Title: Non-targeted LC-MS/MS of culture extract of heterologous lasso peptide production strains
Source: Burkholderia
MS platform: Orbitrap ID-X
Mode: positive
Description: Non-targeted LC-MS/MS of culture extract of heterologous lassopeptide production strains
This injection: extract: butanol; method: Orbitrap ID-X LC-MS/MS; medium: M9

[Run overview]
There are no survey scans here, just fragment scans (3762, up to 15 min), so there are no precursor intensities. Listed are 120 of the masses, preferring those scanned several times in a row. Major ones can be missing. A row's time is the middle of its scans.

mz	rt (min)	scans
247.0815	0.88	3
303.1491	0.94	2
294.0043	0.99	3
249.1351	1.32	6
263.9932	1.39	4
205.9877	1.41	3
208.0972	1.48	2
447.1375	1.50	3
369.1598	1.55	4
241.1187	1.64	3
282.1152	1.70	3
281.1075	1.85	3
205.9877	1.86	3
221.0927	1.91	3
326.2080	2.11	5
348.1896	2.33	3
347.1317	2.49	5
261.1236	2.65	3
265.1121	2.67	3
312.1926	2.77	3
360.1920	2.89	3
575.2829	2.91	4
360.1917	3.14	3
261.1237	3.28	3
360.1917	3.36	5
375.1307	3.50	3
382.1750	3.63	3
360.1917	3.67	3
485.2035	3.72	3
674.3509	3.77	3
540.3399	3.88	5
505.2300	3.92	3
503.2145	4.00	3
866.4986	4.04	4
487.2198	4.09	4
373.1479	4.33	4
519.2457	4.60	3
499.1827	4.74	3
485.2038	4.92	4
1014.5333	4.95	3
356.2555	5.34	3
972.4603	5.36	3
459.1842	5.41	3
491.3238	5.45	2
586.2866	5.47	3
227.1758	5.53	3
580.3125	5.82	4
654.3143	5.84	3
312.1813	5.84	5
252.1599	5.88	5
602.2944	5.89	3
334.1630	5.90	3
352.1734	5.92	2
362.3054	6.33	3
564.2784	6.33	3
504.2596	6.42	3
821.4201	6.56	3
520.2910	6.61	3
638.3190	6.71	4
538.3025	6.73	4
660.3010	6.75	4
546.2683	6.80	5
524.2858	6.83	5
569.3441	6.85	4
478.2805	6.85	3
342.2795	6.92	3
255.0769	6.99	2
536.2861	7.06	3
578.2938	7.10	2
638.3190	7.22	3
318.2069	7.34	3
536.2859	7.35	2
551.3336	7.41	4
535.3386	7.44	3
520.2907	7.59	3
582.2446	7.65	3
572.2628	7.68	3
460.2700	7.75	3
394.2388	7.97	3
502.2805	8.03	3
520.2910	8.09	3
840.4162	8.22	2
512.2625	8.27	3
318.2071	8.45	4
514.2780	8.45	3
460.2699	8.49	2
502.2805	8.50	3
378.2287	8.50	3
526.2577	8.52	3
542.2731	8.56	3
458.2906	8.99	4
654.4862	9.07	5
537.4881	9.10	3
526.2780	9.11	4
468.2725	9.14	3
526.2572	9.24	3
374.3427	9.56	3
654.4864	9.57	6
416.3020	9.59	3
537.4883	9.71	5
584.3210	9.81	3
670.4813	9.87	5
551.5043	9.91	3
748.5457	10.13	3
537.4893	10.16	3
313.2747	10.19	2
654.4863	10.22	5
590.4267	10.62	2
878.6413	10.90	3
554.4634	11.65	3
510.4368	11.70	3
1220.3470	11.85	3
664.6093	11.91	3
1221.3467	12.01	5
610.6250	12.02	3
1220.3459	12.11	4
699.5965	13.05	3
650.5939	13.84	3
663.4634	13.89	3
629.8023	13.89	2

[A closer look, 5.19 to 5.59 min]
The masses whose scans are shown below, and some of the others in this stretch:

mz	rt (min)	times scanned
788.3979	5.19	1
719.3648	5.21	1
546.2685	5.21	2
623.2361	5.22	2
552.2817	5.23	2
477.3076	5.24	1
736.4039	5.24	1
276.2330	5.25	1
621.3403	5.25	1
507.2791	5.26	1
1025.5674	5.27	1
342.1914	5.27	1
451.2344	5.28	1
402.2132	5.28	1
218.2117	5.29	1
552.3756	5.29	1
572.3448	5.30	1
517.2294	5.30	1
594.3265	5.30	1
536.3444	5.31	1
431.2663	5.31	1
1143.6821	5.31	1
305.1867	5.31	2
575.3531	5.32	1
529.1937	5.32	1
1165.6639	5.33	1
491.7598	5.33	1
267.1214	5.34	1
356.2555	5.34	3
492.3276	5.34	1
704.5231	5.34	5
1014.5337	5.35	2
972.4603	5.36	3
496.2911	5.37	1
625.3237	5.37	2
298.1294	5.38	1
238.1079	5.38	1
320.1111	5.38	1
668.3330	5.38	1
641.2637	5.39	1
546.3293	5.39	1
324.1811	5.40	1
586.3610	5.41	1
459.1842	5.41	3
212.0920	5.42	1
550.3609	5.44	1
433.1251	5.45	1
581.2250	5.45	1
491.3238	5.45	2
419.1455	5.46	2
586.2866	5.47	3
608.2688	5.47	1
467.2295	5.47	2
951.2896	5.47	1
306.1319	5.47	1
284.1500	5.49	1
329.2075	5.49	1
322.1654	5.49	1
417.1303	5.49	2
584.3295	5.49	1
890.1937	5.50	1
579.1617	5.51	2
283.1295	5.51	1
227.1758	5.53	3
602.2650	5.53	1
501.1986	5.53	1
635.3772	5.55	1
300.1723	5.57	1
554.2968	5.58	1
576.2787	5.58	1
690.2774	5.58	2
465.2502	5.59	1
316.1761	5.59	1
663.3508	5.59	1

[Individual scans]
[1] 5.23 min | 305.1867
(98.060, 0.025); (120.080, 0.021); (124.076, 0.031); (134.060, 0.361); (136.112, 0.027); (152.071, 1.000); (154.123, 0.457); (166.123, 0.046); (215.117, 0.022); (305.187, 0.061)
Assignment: Ion C17H25N2O3+, likely [M+H]+ of C17H24N2O3; structure open. Estimated probability 0.89.
Assigned peaks:
  305.187 C17H25N2O3+ precursor
  166.123 C10H16NO+
  154.123 C9H16NO+
  152.071 C8H10NO2+
  134.060 C8H8NO+

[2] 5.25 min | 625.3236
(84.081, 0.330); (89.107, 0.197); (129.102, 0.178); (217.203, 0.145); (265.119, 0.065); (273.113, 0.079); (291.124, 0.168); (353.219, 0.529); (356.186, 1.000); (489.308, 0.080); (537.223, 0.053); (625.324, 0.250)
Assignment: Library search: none. Candidate ion formulas, none certain: C33H45N4O8+, score 0.08. Small ions: 129.102 C6H13N2O+, 89.107 C4H13N2+, 84.081 C5H10N+.

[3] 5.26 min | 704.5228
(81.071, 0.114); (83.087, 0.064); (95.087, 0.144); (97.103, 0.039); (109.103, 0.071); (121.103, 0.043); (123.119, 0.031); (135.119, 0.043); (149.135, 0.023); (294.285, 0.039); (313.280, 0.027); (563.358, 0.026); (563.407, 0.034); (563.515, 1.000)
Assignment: Composition C38H75NO8P+; not identified further. Estimated probability 0.91. Class: Glycerophospholipids.
Assigned peaks:
  563.515 C33H72O4P+

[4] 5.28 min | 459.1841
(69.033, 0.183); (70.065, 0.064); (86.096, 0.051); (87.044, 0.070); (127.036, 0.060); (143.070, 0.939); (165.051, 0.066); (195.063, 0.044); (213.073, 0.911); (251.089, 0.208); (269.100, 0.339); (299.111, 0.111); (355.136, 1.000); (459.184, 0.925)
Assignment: Ion C19H32NaO11+, likely [M+Na]+ of C19H32O11; structure open. Estimated probability 0.99.
Assigned peaks:
  459.184 C19H32NaO11+ precursor
  355.136 C15H24NaO8+
  299.111 C12H20NaO7+
  269.100 C11H18NaO6+
  251.089 C11H16NaO5+
  213.073 C8H14NaO5+
  195.063 C8H12NaO4+
  143.070 C7H11O3+
  127.036 C4H8NaO3+
  87.044 C4H7O2+
  69.033 C4H5O+

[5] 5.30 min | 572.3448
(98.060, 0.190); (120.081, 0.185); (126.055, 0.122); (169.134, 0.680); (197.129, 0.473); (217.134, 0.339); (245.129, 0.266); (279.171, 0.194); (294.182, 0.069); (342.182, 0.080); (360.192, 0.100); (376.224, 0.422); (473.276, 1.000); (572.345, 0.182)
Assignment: Tentatively CC(C)CC(NC(=O)C(Cc1ccccc1)NC(=O)C1CCCN1C(=O)C1CCCN1C(=O)C(N)C(C)C)C(=O)O or a related isomer (C30H45N5O6, [M+H]+). Estimated probability 0.57.
Assigned peaks:
  572.345 C30H46N5O6+ precursor
  473.276 C25H37N4O5+ (loss of C5H9NO)
  376.224 C20H30N3O4+
  360.192 C19H26N3O4+
  342.182 C19H24N3O3+
  294.182 C15H24N3O3+
  279.171 C15H23N2O3+
  245.129 C14H17N2O2+
  217.134 C13H17N2O+
  197.129 C10H17N2O2+
  169.134 C9H17N2O+
  126.055 C6H8NO2+
  120.081 C8H10N+
  98.060 C5H8NO+

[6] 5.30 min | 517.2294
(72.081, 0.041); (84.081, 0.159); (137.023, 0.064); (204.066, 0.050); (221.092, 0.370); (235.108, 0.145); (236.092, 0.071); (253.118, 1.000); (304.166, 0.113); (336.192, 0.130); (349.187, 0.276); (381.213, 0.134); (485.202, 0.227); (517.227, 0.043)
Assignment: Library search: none. Candidate ion formulas, none certain: C25H33N4O8+, score 0.17. Precursor loses CH4O to 485.202. Small ions: 84.081 C5H10N+.

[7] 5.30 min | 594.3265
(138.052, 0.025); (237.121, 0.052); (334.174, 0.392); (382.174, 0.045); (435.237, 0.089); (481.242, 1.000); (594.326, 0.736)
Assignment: Comes out with scan 5, and the two masses fit one molecule, C30H45N5O6, as [M+H]+ there and [M+Na]+ here. Tentatively CC(C)CC(NC(=O)C(Cc1ccccc1)NC(=O)C1CCCN1C(=O)C1CCCN1C(=O)C(N)C(C)C)C(=O)O or a related isomer (C30H45N5O6, [M+Na]+). Estimated probability 0.52.
Assigned peaks:
  594.326 C30H45N5NaO6+ precursor
  481.242 C24H34N4NaO5+
  435.237 C23H32N4NaO3+
  382.174 C19H25N3NaO4+
  334.174 C15H25N3NaO4+
  237.121 C10H18N2NaO3+
Chance of each structure for C30H45N5O6 [M+Na]+:
  CC(C)CC(NC(=O)C(Cc1ccccc1)NC(=O)C1CCCN1C(=O)C1CCCN1C(=O)C(N)C(C)C)C(=O)O, p=0.37
  CCC(C)C(NC(=O)C(Cc1ccccc1)NC(=O)C1CCCN1C(=O)C1CCCN1C(=O)C(N)C(C)C)C(=O)O (in silico), p=0.07
  none of these, p=0.56

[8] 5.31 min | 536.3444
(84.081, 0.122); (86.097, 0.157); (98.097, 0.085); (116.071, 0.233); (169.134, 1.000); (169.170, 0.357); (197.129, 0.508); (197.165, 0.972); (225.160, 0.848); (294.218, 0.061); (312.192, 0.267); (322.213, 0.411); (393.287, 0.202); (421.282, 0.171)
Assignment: Ion C27H46N5O6+, likely [M+H]+ of C27H45N5O6; structure open. Estimated probability 0.77.
Assigned peaks:
  421.282 C22H37N4O4+
  393.287 C21H37N4O3+
  322.213 C17H28N3O3+
  312.192 C15H26N3O4+
  294.218 C16H28N3O2+
  225.160 C12H21N2O2+
  197.165 C11H21N2O+
  197.129 C10H17N2O2+
  169.170 C10H21N2+
  169.134 C9H17N2O+
  116.071 C5H10NO2+
  98.097 C6H12N+
  86.097 C5H12N+
  84.081 C5H10N+

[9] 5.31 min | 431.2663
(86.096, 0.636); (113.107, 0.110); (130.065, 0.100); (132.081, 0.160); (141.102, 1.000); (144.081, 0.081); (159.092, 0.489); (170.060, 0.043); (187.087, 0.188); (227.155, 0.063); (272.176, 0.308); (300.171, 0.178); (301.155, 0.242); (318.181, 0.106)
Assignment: Ion C23H35N4O4+, likely [M+H]+ of C23H34N4O4; structure open. Estimated probability 1.00.
Assigned peaks:
  318.181 C17H24N3O3+
  301.155 C17H21N2O3+
  300.171 C17H22N3O2+
  272.176 C16H22N3O+
  227.155 C15H19N2+
  187.087 C11H11N2O+
  170.060 C11H8NO+
  159.092 C10H11N2+
  144.081 C10H10N+
  141.102 C7H13N2O+
  132.081 C9H10N+
  130.065 C9H8N+
  113.107 C6H13N2+
  86.096 C5H12N+
Chance of each structure for C23H34N4O4 [M+H]+:
  CCC(C)C(N)C(=O)NC(Cc1c[nH]c2ccccc12)C(=O)NC(C(=O)O)C(C)CC, p=0.06
  CCC(C)C(NC(=O)C(Cc1c[nH]c2ccccc12)NC(=O)C(N)CC(C)C)C(=O)O, p=0.04
  none of these, p=0.90

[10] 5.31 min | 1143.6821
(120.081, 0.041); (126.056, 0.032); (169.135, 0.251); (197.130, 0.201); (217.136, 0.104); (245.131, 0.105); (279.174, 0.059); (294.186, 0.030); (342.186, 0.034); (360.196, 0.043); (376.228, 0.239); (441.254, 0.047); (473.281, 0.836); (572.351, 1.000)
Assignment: Appears at about the same time as scan 5, and the two masses fit one molecule, C30H45N5O6, as [M+H]+ there and [2M+H]+ here. So this ion is probably C60H91N10O12+.

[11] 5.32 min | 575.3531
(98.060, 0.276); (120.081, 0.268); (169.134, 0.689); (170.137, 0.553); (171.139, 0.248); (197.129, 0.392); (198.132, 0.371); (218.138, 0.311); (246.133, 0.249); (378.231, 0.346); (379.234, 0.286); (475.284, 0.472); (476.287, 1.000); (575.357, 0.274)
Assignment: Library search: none. No formula scored well. Small ions: 169.134 C9H17N2O+, 120.081 C8H10N+, 98.060 C5H8NO+.

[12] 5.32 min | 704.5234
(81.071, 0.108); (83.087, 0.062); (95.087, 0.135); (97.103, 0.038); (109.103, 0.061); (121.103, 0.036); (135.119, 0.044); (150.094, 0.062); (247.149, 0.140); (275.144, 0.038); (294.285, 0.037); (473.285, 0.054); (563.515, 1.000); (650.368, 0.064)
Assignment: Composition C38H75NO8P+; not identified further. Estimated probability 0.91. Class: Glycerophospholipids.
Assigned peaks:
  563.515 C33H72O4P+
  247.149 C19H19+

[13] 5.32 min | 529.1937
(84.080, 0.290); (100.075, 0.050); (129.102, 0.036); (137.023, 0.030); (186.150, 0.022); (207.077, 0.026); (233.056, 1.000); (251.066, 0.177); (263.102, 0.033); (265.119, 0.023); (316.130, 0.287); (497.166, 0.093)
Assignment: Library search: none. Candidate ion formulas, none certain: C25H29N4O9+, score 0.23. Small ions: 100.075 C5H10NO+, 84.080 C5H10N+.

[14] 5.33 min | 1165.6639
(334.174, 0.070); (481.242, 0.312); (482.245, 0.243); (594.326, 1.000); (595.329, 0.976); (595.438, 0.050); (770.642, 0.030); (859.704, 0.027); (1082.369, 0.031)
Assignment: Comes out with scan 5, and the two masses fit one molecule, C30H45N5O6, as [M+H]+ there and [2M+Na]+ here. So this ion is probably C60H90N10NaO12+.

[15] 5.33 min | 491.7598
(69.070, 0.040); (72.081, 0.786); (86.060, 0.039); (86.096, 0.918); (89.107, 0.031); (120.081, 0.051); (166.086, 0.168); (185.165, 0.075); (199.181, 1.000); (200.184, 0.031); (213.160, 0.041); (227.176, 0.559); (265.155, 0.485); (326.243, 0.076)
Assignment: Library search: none. No formula scored well. Small ions: 120.081 C8H10N+, 86.096 C5H12N+, 72.081 C4H10N+.

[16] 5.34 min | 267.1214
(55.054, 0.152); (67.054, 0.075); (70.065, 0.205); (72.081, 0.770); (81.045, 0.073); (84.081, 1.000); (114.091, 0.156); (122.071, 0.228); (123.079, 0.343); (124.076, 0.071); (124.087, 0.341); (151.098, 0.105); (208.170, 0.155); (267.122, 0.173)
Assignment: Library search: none. Candidate ion formulas, none certain: C10H15N6O3+, score 0.08. Small ions: 124.087 C6H10N3+, 122.071 C6H8N3+, 114.091 C6H12NO+, 84.081 C5H10N+, 81.045 C4H5N2+, 72.081 C4H10N+, 70.065 C4H8N+, 67.054 C5H7+, 55.054 C4H7+.

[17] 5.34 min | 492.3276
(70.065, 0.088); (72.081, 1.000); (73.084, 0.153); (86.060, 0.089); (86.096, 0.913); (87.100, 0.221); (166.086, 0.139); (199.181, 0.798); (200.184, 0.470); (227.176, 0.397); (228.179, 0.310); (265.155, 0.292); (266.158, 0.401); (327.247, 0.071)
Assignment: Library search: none. No formula scored well. Small ions: 86.096 C5H12N+, 86.060 C4H8NO+, 72.081 C4H10N+, 70.065 C4H8N+.

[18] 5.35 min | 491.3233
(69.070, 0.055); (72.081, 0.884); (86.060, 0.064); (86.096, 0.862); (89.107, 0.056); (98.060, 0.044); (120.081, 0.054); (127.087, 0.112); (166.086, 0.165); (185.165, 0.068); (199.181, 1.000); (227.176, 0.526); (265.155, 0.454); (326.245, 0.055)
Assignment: Ion C26H43N4O5+, likely [M+H]+ of C26H42N4O5; structure open. Estimated probability 0.97.
Assigned peaks:
  326.245 C17H32N3O3+
  265.155 C14H21N2O3+
  227.176 C12H23N2O2+
  199.181 C11H23N2O+
  185.165 C10H21N2O+
  166.086 C9H12NO2+
  127.087 C6H11N2O+
  120.081 C8H10N+
  98.060 C5H8NO+
  89.107 C4H13N2+
  86.096 C5H12N+
  86.060 C4H8NO+
  72.081 C4H10N+
  69.070 C5H9+
Chance of each structure for C26H42N4O5 [M+H]+:
  CC(C)CC(N)C(=O)NC(CC(C)C)C(=O)NC(C(=O)NC(Cc1ccccc1)C(=O)O)C(C)C, p=0.13
  CCC(C)C(NC(=O)C(N)CC(C)C)C(=O)NC(C(=O)NC(Cc1ccccc1)C(=O)O)C(C)C (in silico), p=0.03
  none of these, p=0.84

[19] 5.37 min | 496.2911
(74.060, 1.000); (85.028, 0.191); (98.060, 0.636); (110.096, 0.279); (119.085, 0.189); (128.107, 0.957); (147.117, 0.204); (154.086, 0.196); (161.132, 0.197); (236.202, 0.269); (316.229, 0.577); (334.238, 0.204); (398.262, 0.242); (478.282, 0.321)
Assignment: Composition C26H42NO8+; not identified further. Estimated probability 0.99.
Assigned peaks:
  334.238 C20H32NO3+
  236.202 C15H26NO+
  161.132 C12H17+
  154.086 C8H12NO2+
  147.117 C11H15+
  128.107 C7H14NO+
  119.085 C9H11+
  110.096 C7H12N+
  98.060 C5H8NO+
  85.028 C4H5O2+
  74.060 C3H8NO+

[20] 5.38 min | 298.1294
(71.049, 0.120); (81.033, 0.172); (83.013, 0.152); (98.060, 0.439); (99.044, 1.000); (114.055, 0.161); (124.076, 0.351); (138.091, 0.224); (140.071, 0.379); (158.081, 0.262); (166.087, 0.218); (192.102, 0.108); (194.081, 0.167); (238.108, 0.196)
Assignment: Tentative composition C14H20NO6+. Estimated probability 0.79.
Assigned peaks:
  238.108 C12H16NO4+ (loss of C2H4O2)
  194.081 C10H12NO3+
  192.102 C11H14NO2+
  166.087 C9H12NO2+
  158.081 C7H12NO3+
  140.071 C7H10NO2+
  138.091 C8H12NO+
  124.076 C7H10NO+
  114.055 C5H8NO2+
  99.044 C5H7O2+
  98.060 C5H8NO+
  83.013 C4H3O2+
  81.033 C5H5O+
  71.049 C4H7O+

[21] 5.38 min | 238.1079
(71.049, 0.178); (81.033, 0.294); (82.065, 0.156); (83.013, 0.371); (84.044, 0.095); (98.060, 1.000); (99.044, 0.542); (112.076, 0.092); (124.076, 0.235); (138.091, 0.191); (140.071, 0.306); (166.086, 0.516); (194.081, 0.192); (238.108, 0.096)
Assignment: Composition C12H16NO4+; not identified further. Estimated probability 0.99.
Assigned peaks:
  238.108 C12H16NO4+ precursor
  194.081 C10H12NO3+ (loss of C2H4O)
  166.086 C9H12NO2+ (loss of C3H4O2)
  140.071 C7H10NO2+ (loss of C5H6O2)
  138.091 C8H12NO+
  124.076 C7H10NO+
  112.076 C6H10NO+
  99.044 C5H7O2+
  98.060 C5H8NO+
  84.044 C4H6NO+
  83.013 C4H3O2+
  82.065 C5H8N+
  81.033 C5H5O+
  71.049 C4H7O+

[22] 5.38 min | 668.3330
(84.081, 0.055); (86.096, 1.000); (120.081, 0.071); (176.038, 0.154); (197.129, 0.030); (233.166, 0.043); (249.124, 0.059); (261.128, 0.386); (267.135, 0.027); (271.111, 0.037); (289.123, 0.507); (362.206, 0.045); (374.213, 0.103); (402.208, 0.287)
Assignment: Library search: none. No formula scored well. Small ions: 120.081 C8H10N+, 86.096 C5H12N+, 84.081 C5H10N+.

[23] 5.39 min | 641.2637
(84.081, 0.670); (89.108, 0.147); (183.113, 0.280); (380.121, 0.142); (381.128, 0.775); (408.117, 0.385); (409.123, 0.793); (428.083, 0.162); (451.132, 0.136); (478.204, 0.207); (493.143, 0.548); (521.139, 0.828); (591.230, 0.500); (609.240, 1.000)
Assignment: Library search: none. No formula scored well. Small ions: 89.108 C4H13N2+, 84.081 C5H10N+.

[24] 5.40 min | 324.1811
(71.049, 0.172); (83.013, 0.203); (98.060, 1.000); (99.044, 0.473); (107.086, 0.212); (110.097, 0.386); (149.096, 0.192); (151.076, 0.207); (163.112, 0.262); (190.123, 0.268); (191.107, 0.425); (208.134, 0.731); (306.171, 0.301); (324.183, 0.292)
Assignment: Ion C17H26NO5+, likely [M+H]+ of C17H25NO5; structure open. Estimated probability 0.85.
Assigned peaks:
  324.183 C17H26NO5+ precursor
  208.134 C12H18NO2+
  191.107 C12H15O2+
  190.123 C12H16NO+
  163.112 C11H15O+
  151.076 C9H11O2+
  149.096 C10H13O+
  110.097 C7H12N+
  107.086 C8H11+
  99.044 C5H7O2+
  98.060 C5H8NO+
  83.013 C4H3O2+
  71.049 C4H7O+

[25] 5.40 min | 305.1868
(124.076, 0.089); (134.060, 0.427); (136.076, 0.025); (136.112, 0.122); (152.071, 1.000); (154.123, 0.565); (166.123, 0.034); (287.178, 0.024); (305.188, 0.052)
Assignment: Ion C17H25N2O3+, likely [M+H]+ of C17H24N2O3; structure open. Estimated probability 0.89.
Assigned peaks:
  305.188 C17H25N2O3+ precursor
  154.123 C9H16NO+
  152.071 C8H10NO2+
  136.112 C9H14N+
  134.060 C8H8NO+
  124.076 C7H10NO+

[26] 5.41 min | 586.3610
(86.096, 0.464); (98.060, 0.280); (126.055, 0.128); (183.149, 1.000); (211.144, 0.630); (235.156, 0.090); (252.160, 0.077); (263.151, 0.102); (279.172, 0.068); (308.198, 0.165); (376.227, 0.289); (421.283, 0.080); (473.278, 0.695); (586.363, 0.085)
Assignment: Ion C31H48N5O6+, likely [M+H]+ of C31H47N5O6; structure open. Estimated probability 0.96.
Assigned peaks:
  586.363 C31H48N5O6+ precursor
  376.227 C25H30NO2+
  308.198 C16H26N3O3+
  263.151 C13H19N4O2+
  252.160 C14H22NO3+
  235.156 C12H19N4O+
  211.144 C11H19N2O2+
  183.149 C10H19N2O+
  126.055 C6H8NO2+
  98.060 C5H8NO+
  86.096 C5H12N+
Chance of each structure for C31H47N5O6 [M+H]+:
  CCC(C)C(N)C(=O)N1CCCC1C(=O)N1CCCC1C(=O)NC(CC(C)C)C(=O)NC(Cc1ccccc1)C(=O)O (in silico), p=0.08
  CC(C)CC(N)C(=O)N1CCCC1C(=O)N1CCCC1C(=O)NC(CC(C)C)C(=O)NC(Cc1ccccc1)C(=O)O (in silico), p=0.05
  none of these, p=0.87

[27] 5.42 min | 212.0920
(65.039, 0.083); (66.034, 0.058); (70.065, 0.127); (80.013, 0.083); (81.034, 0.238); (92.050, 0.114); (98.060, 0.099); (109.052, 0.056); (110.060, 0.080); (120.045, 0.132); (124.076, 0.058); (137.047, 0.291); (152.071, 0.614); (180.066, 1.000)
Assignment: Ion C10H14NO4+, likely [M+H]+ of C10H13NO4; structure open. Estimated probability 0.95. Class: Benzene and substituted derivatives.
Assigned peaks:
  180.066 C9H10NO3+ (loss of CH4O)
  152.071 C8H10NO2+ (loss of C2H4O2)
  137.047 C7H7NO2+•
  124.076 C7H10NO+ (loss of C3H4O3)
  120.045 C7H6NO+ (loss of C3H8O3)
  110.060 C6H8NO+
  98.060 C5H8NO+
  92.050 C6H6N+
  81.034 C5H5O+
  80.013 C4H2NO+
  70.065 C4H8N+
  66.034 C4H4N+
  65.039 C5H5+

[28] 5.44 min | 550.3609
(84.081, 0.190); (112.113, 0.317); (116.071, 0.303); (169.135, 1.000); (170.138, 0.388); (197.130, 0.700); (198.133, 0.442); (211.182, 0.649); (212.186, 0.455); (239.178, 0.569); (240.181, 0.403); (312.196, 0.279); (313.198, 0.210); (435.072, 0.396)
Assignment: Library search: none. No formula scored well. Small ions: 84.081 C5H10N+.

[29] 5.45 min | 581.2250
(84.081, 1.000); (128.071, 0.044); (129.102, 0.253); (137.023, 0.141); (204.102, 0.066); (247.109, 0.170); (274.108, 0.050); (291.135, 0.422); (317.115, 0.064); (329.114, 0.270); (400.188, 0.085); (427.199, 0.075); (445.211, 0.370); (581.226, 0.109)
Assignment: C32H32F3N2O5+ fits the precursor's mass; [M+H]+ of C32H31F3N2O5. Structure not assigned.
Assigned peaks:
  581.226 C32H32F3N2O5+ precursor
  129.102 C6H13N2O+
  128.071 C6H10NO2+
  84.081 C5H10N+

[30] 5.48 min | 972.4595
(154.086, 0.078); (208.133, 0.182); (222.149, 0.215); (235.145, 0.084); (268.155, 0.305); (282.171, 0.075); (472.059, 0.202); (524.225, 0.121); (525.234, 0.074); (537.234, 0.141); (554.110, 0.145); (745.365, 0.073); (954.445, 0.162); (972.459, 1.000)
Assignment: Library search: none. No formula scored well. Small ions: 154.086 C8H12NO2+.

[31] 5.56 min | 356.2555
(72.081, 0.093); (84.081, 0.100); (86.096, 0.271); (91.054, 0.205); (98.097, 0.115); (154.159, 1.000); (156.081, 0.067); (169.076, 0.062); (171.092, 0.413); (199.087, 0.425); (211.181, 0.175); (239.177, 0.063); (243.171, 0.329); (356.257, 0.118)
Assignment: Ion C18H34N3O4+, likely [M+H]+ of C18H33N3O4; structure open. Estimated probability 0.73.
Assigned peaks:
  356.257 C18H34N3O4+ precursor
  211.181 C12H23N2O+
  171.092 C11H11N2+
  169.076 C11H9N2+
  156.081 C11H10N+
  154.159 C10H20N+
  98.097 C6H12N+
  91.054 C7H7+
  86.096 C5H12N+
  84.081 C5H10N+
  72.081 C4H10N+

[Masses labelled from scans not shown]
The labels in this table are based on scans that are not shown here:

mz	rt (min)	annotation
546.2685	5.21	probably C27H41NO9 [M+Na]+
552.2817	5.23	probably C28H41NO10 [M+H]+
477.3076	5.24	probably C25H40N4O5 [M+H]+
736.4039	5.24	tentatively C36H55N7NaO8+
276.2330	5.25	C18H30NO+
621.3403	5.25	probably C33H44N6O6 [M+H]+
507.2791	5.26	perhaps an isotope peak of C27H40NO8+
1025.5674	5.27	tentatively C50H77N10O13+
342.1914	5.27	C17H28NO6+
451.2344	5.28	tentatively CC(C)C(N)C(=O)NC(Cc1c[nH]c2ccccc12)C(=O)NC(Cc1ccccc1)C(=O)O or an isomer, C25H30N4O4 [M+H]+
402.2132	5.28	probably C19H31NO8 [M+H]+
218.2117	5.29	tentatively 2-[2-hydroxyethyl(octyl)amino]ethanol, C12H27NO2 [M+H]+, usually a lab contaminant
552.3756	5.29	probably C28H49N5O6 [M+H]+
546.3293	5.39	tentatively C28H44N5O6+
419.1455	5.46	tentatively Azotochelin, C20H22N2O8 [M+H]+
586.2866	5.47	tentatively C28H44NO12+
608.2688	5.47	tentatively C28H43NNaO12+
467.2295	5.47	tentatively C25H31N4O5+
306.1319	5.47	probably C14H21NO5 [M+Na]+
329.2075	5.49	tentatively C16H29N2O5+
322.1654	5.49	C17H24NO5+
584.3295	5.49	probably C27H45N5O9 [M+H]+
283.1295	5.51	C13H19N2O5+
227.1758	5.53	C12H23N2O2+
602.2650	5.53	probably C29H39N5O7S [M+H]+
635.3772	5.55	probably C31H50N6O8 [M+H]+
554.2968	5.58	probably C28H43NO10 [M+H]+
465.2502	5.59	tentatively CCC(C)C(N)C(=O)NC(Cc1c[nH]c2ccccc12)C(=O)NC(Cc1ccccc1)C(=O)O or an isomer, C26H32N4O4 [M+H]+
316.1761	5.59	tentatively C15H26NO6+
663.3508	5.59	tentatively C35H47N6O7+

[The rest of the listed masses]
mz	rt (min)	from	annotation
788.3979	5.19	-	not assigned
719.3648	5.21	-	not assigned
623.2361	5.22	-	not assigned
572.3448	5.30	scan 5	tentatively CC(C)CC(NC(=O)C(Cc1ccccc1)NC(=O)C1CCCN1C(=O)C1CCCN1C(=O)C(N)C(C)C)C(=O)O or an isomer, C30H45N5O6 [M+H]+
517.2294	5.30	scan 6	not assigned
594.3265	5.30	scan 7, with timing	probably [M+Na]+ of the molecule that gives 572.3448 (C30H45N5O6)
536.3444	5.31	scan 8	probably C27H45N5O6 [M+H]+
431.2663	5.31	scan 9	probably C23H34N4O4 [M+H]+
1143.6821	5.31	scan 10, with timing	probably [2M+H]+ of the molecule that gives 572.3448 (C30H45N5O6)
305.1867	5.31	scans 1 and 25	probably C17H24N2O3 [M+H]+
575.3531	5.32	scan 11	not assigned
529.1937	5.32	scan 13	not assigned
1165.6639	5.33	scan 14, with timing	probably [2M+Na]+ of the molecule that gives 572.3448 (C30H45N5O6)
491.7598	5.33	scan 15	not assigned
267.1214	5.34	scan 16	not assigned
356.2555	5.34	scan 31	probably C18H33N3O4 [M+H]+
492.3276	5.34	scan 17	not assigned
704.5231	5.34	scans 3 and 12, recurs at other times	C38H75NO8P+ (perhaps background, or a peak's tail)
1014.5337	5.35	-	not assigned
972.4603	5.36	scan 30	not assigned
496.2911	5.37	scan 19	C26H42NO8+
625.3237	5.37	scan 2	not assigned
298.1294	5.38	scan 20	tentatively C14H20NO6+
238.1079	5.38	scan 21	C12H16NO4+
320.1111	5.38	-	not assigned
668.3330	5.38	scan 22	not assigned
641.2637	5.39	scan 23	not assigned
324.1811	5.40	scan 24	probably C17H25NO5 [M+H]+
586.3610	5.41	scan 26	probably C31H47N5O6 [M+H]+
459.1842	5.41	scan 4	probably C19H32O11 [M+Na]+
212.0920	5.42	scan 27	probably C10H13NO4 [M+H]+
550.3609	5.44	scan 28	not assigned
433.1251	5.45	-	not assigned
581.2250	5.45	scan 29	probably C32H31F3N2O5 [M+H]+
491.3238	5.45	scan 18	probably C26H42N4O5 [M+H]+
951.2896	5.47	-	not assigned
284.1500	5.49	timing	probably [M+H]+ of the molecule that gives 306.1319 (C14H21NO5)
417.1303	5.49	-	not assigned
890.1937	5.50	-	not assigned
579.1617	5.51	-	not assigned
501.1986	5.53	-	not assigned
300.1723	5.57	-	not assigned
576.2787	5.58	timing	probably [M+Na]+ of the molecule that gives 554.2968 (C28H43NO10)
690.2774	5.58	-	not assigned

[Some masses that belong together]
- At 5.30 min, 4 masses probably come from one molecule, tentatively CC(C)CC(NC(=O)C(Cc1ccccc1)NC(=O)C1CCCN1C(=O)C1CCCN1C(=O)C(N)C(C)C)C(=O)O or an isomer (C30H45N5O6): 572.3448 [M+H]+, 594.3265 [M+Na]+, 1143.6821 [2M+H]+ and 1165.6639 [2M+Na]+.
- At 5.47 min, 2 masses probably come from one molecule, C14H21NO5: 306.1319 [M+Na]+ and 284.1500 [M+H]+.
- At 5.58 min, 2 masses probably come from one molecule, C28H43NO10: 554.2968 [M+H]+ and 576.2787 [M+Na]+.